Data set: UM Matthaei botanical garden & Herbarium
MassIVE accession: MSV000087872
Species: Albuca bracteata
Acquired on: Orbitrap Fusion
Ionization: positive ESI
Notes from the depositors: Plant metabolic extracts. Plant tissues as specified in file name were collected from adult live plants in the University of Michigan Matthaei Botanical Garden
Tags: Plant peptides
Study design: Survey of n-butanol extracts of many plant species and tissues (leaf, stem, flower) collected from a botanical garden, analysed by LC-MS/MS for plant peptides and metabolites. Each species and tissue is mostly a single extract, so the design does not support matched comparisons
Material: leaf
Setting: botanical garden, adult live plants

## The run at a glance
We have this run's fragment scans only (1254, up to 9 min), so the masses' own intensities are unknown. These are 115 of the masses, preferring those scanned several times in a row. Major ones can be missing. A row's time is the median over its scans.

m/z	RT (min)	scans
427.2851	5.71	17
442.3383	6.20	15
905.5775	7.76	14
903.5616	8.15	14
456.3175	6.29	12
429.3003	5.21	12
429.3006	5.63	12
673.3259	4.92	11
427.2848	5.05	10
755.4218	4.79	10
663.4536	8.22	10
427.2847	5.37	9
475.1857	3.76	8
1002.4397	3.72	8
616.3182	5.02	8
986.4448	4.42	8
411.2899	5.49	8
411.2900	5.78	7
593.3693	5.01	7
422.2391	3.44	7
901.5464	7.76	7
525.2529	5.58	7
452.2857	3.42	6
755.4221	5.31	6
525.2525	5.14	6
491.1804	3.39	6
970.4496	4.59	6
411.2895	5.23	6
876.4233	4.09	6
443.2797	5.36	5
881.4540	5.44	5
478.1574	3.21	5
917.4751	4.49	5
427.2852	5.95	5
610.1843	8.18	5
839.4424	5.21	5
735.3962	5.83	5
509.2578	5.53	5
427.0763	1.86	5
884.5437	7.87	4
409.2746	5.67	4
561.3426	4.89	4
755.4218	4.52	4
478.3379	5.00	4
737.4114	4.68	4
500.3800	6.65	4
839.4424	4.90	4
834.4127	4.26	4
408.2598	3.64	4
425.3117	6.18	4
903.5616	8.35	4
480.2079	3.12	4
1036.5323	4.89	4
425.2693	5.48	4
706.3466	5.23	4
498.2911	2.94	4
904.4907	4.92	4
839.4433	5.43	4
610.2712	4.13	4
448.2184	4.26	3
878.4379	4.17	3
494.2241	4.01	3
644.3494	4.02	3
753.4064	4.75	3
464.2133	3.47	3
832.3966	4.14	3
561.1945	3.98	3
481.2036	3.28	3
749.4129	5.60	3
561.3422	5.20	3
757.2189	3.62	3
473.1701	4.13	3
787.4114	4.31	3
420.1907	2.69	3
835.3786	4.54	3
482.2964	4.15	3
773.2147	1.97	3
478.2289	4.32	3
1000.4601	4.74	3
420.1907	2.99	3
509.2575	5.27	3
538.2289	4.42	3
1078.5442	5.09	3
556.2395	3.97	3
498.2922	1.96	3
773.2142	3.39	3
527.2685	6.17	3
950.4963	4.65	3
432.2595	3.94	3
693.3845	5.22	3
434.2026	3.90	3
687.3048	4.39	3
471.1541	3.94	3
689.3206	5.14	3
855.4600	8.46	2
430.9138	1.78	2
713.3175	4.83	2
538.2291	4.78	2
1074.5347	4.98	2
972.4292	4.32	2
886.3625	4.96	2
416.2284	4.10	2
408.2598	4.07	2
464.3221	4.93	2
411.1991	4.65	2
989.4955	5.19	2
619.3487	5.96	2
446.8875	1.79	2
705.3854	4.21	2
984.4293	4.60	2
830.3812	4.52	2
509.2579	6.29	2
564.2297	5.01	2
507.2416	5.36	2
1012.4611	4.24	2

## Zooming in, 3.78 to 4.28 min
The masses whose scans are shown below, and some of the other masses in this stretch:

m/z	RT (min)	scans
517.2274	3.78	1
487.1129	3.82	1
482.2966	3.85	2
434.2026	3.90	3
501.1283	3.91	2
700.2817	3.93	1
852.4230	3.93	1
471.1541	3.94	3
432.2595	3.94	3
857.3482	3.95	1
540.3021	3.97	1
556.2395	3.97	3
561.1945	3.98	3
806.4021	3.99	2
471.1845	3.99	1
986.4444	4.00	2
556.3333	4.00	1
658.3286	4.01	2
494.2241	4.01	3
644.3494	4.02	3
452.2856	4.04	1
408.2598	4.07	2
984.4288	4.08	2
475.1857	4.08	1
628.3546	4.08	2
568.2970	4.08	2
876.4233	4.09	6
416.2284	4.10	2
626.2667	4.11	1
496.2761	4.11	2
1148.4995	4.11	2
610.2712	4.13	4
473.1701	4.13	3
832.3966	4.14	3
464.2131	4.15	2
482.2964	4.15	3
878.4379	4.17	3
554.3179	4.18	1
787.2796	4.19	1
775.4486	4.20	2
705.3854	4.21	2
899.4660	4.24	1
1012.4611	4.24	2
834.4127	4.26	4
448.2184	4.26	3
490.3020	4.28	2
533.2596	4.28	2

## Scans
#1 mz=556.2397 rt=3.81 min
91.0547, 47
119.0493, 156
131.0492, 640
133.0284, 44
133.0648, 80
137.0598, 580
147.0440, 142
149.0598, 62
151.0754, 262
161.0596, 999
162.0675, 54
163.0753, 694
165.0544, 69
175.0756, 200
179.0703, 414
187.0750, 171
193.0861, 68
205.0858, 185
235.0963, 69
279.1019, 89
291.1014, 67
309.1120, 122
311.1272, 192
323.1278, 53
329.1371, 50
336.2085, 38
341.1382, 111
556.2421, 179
Tentatively COc1cc(C(OC2OC(CO)C(O)C(O)C2O)C(CO)Oc2ccc(C=CCO)cc2OC)ccc1O or a related isomer (C26H34O12, [M+NH4]+). (p = 0.53).
Peak formulas, by exact mass:
91.0547 C7H7+
119.0493 C8H7O+
131.0492 C9H7O+
133.0284 C8H5O2+
133.0648 C9H9O+
137.0598 C8H9O2+
147.0440 C9H7O2+
149.0598 C9H9O2+
151.0754 C9H11O2+
161.0596 C10H9O2+
163.0753 C10H11O2+
165.0544 C9H9O3+
175.0756 C11H11O2+
179.0703 C10H11O3+
187.0750 C12H11O2+
193.0861 C11H13O3+
205.0858 C12H13O3+
235.0963 C13H15O4+
279.1019 C18H15O3+
291.1014 C19H15O3+
329.1371 C19H21O5+
556.2421 precursor

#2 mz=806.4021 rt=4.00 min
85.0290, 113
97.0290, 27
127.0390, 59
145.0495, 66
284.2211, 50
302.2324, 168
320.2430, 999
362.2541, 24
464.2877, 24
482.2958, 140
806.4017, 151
Ion C34H64NO20+, likely [M+H]+ of C34H63NO20; structure open. (p = 0.96).
Peak formulas, by exact mass:
85.0290 C4H5O2+
127.0390 C6H7O3+
145.0495 C6H9O4+
284.2211 C16H30NO3+
302.2324 C16H32NO4+
320.2430 C16H34NO5+
482.2958 C22H44NO10+
806.4017 precursor

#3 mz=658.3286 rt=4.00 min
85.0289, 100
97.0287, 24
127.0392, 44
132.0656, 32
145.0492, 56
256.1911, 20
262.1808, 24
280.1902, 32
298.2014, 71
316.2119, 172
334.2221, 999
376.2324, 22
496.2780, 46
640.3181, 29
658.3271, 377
Ion C28H52NO16+, likely [M+H]+ of C28H51NO16; structure open. (p = 0.88).
Peak formulas, by exact mass:
85.0289 C4H5O2+
127.0392 C6H7O3+
145.0492 C6H9O4+
298.2014 C16H28NO4+
316.2119 C16H30NO5+
334.2221 C16H32NO6+
496.2780 C22H42NO11+
658.3271 precursor

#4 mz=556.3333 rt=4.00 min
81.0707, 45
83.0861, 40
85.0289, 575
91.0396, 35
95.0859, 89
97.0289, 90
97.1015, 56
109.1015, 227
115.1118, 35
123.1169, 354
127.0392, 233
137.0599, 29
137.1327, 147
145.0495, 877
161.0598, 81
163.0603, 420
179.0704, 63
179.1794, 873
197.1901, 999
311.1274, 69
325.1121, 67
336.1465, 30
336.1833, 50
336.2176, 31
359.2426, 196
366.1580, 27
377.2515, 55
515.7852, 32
Tentatively CC(CCC1C(C)CC(OC2OC(CO)C(O)C(O)C2O)CC1(C)C)OC1OC(CO)C(O)C(O)C1O or a related isomer (C25H46O12, [M+NH4]+). (p = 0.51).
Peak formulas, by exact mass:
81.0707 C6H9+
83.0861 C6H11+
85.0289 C4H5O2+
95.0859 C7H11+
97.0289 C5H5O2+
97.1015 C7H13+
109.1015 C8H13+
123.1169 C9H15+
127.0392 C6H7O3+
137.1327 C10H17+
145.0495 C6H9O4+
161.0598 C10H9O2+
163.0603 C6H11O5+
179.0704 C10H11O3+
179.1794 C13H23+
197.1901 C13H25O+
325.1121 C12H21O10+
359.2426 C19H35O6+

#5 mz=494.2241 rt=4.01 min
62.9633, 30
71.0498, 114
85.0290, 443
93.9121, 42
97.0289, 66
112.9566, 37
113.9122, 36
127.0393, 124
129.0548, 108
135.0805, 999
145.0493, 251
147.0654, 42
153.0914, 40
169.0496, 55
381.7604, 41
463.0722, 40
Ion C21H36NO12+, likely [M+NH4]+ of C21H32O12; structure open. (p = 0.96). Likely class: Organooxygen compounds.
Peak formulas, by exact mass:
71.0498 C4H7O+
85.0290 C4H5O2+
97.0289 C5H5O2+
127.0393 C6H7O3+
129.0548 C6H9O3+
135.0805 C9H11O+
145.0493 C6H9O4+
147.0654 C6H11O4+
169.0496 C8H9O4+
Chance of each structure for C21H32O12 [M+NH4]+:
COc1ccc(CCOC2OC(COC3OC(CO)C(O)C(O)C3O)C(O)C(O)C2O)cc1 (in silico) 9%
COc1ccc(CCOC2OC(CO)C(O)C(OC3OC(CO)C(O)C(O)C3O)C2O)cc1 (in silico) 4%
other 87%

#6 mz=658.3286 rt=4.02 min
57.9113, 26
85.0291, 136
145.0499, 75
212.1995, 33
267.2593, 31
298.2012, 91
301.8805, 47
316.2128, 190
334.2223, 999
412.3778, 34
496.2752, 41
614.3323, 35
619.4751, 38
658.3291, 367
Ion C28H52NO16+, likely [M+H]+ of C28H51NO16; structure open. (p = 0.89).
Peak formulas, by exact mass:
85.0291 C4H5O2+
145.0499 C6H9O4+
298.2012 C16H28NO4+
316.2128 C16H30NO5+
334.2223 C16H32NO6+
496.2752 C22H42NO11+
658.3291 precursor

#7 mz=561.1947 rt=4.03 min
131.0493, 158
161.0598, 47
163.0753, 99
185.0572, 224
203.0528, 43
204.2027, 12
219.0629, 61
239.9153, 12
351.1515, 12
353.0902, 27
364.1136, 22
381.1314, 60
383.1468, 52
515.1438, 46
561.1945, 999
This mass peaks at the same time as that of scan 1, and together they fit one molecule, C26H34O12, as [M+NH4]+ there and [M+Na]+ here. From this scan alone: Tentatively COc1cc(C(O)C(CO)Oc2ccc(C=CCOC3OC(CO)C(O)C(O)C3O)cc2OC)ccc1O or a related isomer (C26H34O12, [M+Na]+). (p = 0.51).
Peak formulas, by exact mass:
131.0493 C9H7O+
161.0598 C10H9O2+
163.0753 C10H11O2+
185.0572 C10H10NaO2+
203.0528 C6H12NaO6+
219.0629 C10H12NaO4+
381.1314 C20H22NaO6+
383.1468 C20H24NaO6+
561.1945 precursor
Chance of each structure for C26H34O12 [M+Na]+:
COc1cc(C(O)C(CO)Oc2ccc(C=CCOC3OC(CO)C(O)C(O)C3O)cc2OC)ccc1O 14%
COc1cc(C(OC2OC(CO)C(O)C(O)C2O)C(CO)Oc2ccc(C=CCO)cc2OC)ccc1O 5%
other 81%

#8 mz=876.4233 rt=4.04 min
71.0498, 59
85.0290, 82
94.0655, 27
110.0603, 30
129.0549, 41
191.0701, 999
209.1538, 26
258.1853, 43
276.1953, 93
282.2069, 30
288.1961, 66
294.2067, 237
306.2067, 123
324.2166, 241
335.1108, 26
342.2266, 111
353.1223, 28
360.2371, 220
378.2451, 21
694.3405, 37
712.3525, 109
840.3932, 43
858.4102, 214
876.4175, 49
Losses from the precursor: H2O to 858.4102. Fragments with one fitting formula: 85.0290 C4H5O2+, 71.0498 C4H7O+.

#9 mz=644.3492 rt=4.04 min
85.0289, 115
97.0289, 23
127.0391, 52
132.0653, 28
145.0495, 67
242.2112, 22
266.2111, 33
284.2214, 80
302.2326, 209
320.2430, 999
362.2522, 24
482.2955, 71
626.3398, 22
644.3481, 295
The ion is best explained as C28H54NO15+.
Peak formulas, by exact mass:
85.0289 C4H5O2+
127.0391 C6H7O3+
145.0495 C6H9O4+
284.2214 C16H30NO3+
302.2326 C16H32NO4+
320.2430 C16H34NO5+
482.2955 C22H44NO10+
644.3481 precursor

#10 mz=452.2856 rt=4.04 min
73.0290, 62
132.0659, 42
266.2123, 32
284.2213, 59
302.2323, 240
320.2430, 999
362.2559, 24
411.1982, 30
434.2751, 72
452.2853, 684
Ion formula C21H42NO9+; adduct and structure open. This scan alone may not settle the call. (p = 0.93).
Peak formulas, by exact mass:
73.0290 C3H5O2+
284.2213 C16H30NO3+
302.2323 C16H32NO4+
320.2430 C16H34NO5+
434.2751 C21H40NO8+ (loss of H2O)
452.2853 precursor

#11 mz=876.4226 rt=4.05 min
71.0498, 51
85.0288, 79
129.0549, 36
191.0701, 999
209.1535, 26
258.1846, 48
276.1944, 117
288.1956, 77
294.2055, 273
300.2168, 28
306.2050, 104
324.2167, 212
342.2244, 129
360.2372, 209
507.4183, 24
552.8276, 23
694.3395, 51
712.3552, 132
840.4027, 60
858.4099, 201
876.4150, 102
Losses from the precursor: H2O to 858.4099. Fragments with one fitting formula: 85.0288 C4H5O2+, 71.0498 C4H7O+.

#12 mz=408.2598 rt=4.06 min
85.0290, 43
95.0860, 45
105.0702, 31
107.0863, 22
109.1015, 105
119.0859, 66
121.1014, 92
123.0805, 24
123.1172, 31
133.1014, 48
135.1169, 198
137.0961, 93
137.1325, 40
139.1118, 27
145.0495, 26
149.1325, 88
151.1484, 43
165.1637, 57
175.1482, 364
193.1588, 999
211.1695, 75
Ion C19H38NO8+, likely [M+NH4]+ of C19H34O8; structure open. (p = 0.98).
Peak formulas, by exact mass:
85.0290 C4H5O2+
95.0860 C7H11+
109.1015 C8H13+
119.0859 C9H11+
121.1014 C9H13+
133.1014 C10H13+
135.1169 C10H15+
137.0961 C9H13O+
149.1325 C11H17+
151.1484 C11H19+
165.1637 C12H21+
175.1482 C13H19+
193.1588 C13H21O+
211.1695 C13H23O2+

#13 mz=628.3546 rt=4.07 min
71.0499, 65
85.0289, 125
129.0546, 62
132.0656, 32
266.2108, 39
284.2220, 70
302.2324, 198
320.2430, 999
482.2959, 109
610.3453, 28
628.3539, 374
Formula candidates: C28H54NO14+ 0.80. Top candidate: [M+H]+ of C28H53NO14. Assuming C28H54NO14+: fragment formulas: 482.2959 C22H44NO10+, 320.2430 C16H34NO5+, 302.2324 C16H32NO4+, 284.2220 C16H30NO3+, 129.0546 C6H9O3+, 85.0289 C4H5O2+, 71.0499 C4H7O+. Losses from the precursor: C6H10O4 to 482.2959.

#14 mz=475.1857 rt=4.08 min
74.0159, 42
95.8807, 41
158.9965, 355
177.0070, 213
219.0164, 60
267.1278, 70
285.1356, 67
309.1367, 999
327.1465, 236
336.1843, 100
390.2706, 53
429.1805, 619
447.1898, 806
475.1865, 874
Losses from the precursor: CO to 447.1898, CH2O2 to 429.1805.

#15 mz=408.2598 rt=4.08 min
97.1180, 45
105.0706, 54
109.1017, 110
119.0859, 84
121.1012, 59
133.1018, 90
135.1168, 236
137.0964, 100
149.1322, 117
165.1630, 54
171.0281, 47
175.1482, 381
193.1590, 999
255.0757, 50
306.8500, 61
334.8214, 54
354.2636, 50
Ion C19H38NO8+, likely [M+NH4]+ of C19H34O8; structure open. (p = 0.95).
Peak formulas, by exact mass:
105.0706 C8H9+
109.1017 C8H13+
119.0859 C9H11+
121.1012 C9H13+
133.1018 C10H13+
135.1168 C10H15+
137.0964 C9H13O+
149.1322 C11H17+
165.1630 C12H21+
171.0281 C7H7O5+
175.1482 C13H19+
193.1590 C13H21O+

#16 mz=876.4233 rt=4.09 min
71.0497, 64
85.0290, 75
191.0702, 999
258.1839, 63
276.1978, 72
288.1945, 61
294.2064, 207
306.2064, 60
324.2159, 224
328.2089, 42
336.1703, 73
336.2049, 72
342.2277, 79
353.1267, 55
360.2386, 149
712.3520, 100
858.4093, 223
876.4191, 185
Fragments with one fitting formula: 85.0290 C4H5O2+, 71.0497 C4H7O+.

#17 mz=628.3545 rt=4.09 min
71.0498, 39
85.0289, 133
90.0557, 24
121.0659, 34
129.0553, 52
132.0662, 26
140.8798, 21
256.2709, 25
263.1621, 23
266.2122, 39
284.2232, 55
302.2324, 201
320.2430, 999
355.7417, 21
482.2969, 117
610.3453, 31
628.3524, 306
Losses from the precursor: C6H10O4 to 482.2969. Fragments with one fitting formula: 129.0553 C6H9O3+, 85.0289 C4H5O2+.

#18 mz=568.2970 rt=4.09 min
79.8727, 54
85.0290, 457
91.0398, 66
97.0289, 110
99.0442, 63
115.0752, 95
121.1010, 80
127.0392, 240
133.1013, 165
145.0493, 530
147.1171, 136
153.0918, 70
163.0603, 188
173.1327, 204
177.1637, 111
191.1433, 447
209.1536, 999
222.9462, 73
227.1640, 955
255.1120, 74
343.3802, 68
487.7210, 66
Ion C25H46NO13+, likely [M+NH4]+ of C25H42O13; structure open. (p = 0.98).
Peak formulas, by exact mass:
85.0290 C4H5O2+
91.0398 C3H7O3+
97.0289 C5H5O2+
99.0442 C5H7O2+
115.0752 C6H11O2+
121.1010 C9H13+
127.0392 C6H7O3+
133.1013 C10H13+
145.0493 C6H9O4+
147.1171 C11H15+
153.0918 C9H13O2+
163.0603 C6H11O5+
173.1327 C13H17+
177.1637 C13H21+
191.1433 C13H19O+
209.1536 C13H21O2+
227.1640 C13H23O3+

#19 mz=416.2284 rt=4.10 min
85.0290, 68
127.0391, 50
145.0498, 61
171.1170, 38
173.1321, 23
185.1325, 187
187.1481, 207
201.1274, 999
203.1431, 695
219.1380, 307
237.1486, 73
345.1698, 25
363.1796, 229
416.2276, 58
Ion C20H34NO8+, likely [M+NH4]+ of C20H30O8; structure open. (p = 0.99). Likely class: Organooxygen compounds.
Peak formulas, by exact mass:
85.0290 C4H5O2+
127.0391 C6H7O3+
145.0498 C6H9O4+
185.1325 C14H17+
187.1481 C14H19+
201.1274 C14H17O+
203.1431 C14H19O+
219.1380 C14H19O2+
237.1486 C14H21O3+
363.1796 C20H27O6+ (loss of 2 H2O + NH3)
416.2276 precursor

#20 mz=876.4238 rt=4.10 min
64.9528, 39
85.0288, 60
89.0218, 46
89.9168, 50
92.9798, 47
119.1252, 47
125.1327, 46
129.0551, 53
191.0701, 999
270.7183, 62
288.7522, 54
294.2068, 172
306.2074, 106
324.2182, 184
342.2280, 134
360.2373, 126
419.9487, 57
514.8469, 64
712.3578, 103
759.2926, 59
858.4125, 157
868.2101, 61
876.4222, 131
Losses from the precursor: H2O to 858.4125. Fragments with one fitting formula: 129.0551 C6H9O3+, 85.0288 C4H5O2+.

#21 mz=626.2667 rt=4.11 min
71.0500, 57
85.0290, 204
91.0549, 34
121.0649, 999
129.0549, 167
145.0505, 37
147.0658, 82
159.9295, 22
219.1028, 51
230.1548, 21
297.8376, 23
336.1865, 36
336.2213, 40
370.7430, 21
Ion C26H44NO16+, likely [M+NH4]+ of C26H40O16; structure open. This scan alone may not settle the call. (p = 0.76).
Peak formulas, by exact mass:
71.0500 C4H7O+
85.0290 C4H5O2+
121.0649 C8H9O+
129.0549 C6H9O3+
147.0658 C6H11O4+
219.1028 C13H15O3+

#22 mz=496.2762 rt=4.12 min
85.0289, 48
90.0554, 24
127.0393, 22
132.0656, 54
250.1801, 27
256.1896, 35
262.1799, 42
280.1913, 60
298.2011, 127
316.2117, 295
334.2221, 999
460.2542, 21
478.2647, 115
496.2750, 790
Ion C22H42NO11+, likely [M+H]+ of C22H41NO11; structure open. (p = 0.95). Likely class: Fatty Acyls.
Peak formulas, by exact mass:
85.0289 C4H5O2+
132.0656 C5H10NO3+
262.1799 C16H24NO2+
298.2011 C16H28NO4+
316.2117 C16H30NO5+
334.2221 C16H32NO6+
478.2647 C22H40NO10+ (loss of H2O)
496.2750 precursor
Chance of each structure for C22H41NO11 [M+H]+:
OCCCCCCC=CCC(O)C(O)C1NC(CO)C(O)C1OC1OC(CO)C(O)C(O)C1O 11%
other 89%

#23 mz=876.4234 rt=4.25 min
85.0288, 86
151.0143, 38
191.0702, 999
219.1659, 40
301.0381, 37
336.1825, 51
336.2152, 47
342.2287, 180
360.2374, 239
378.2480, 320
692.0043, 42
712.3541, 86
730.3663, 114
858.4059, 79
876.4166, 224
Losses from the precursor: C6H10O4 to 730.3663. Fragments with one fitting formula: 85.0288 C4H5O2+.

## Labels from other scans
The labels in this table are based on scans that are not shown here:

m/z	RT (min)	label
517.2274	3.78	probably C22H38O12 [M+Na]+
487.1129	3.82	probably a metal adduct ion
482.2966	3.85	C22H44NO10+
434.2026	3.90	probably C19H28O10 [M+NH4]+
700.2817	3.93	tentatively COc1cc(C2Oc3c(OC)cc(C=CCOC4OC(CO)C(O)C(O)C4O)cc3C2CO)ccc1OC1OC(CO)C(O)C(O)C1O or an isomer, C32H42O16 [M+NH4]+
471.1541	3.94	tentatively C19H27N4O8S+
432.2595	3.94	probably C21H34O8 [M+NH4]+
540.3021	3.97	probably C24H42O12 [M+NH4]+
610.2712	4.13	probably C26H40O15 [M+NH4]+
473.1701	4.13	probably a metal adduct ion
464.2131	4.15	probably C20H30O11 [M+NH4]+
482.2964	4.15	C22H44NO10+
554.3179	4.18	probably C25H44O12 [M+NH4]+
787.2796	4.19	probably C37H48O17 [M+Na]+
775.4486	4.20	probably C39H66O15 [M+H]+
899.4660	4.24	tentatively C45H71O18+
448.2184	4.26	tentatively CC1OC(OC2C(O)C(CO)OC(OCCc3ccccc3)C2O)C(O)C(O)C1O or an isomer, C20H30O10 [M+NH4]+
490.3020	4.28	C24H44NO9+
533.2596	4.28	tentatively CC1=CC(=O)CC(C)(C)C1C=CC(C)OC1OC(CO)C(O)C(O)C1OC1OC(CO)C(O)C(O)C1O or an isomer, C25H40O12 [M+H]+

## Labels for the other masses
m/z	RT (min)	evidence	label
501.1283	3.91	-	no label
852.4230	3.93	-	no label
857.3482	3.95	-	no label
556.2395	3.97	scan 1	tentatively COc1cc(C(OC2OC(CO)C(O)C(O)C2O)C(CO)Oc2ccc(C=CCO)cc2OC)ccc1O or an isomer, C26H34O12 [M+NH4]+
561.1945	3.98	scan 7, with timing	tentatively COc1cc(C(O)C(CO)Oc2ccc(C=CCOC3OC(CO)C(O)C(O)C3O)cc2OC)ccc1O or an isomer, C26H34O12 [M+Na]+, though it may just be [M+Na]+ of the molecule that gives 556.2395 (C26H34O12)
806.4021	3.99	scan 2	probably C34H63NO20 [M+H]+
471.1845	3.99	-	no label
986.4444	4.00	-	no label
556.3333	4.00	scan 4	tentatively CC(CCC1C(C)CC(OC2OC(CO)C(O)C(O)C2O)CC1(C)C)OC1OC(CO)C(O)C(O)C1O or an isomer, C25H46O12 [M+NH4]+
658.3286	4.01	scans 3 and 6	probably C28H51NO16 [M+H]+
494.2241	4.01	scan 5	probably C21H32O12 [M+NH4]+
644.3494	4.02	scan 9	C28H54NO15+
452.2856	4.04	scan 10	probably C21H42NO9+
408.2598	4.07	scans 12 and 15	probably C19H34O8 [M+NH4]+
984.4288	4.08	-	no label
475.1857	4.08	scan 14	no label
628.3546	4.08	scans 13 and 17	no label
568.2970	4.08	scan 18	probably C25H42O13 [M+NH4]+
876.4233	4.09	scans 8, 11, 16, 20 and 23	no label
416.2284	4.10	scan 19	probably C20H30O8 [M+NH4]+
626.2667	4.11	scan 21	probably C26H40O16 [M+NH4]+
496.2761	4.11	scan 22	probably C22H41NO11 [M+H]+
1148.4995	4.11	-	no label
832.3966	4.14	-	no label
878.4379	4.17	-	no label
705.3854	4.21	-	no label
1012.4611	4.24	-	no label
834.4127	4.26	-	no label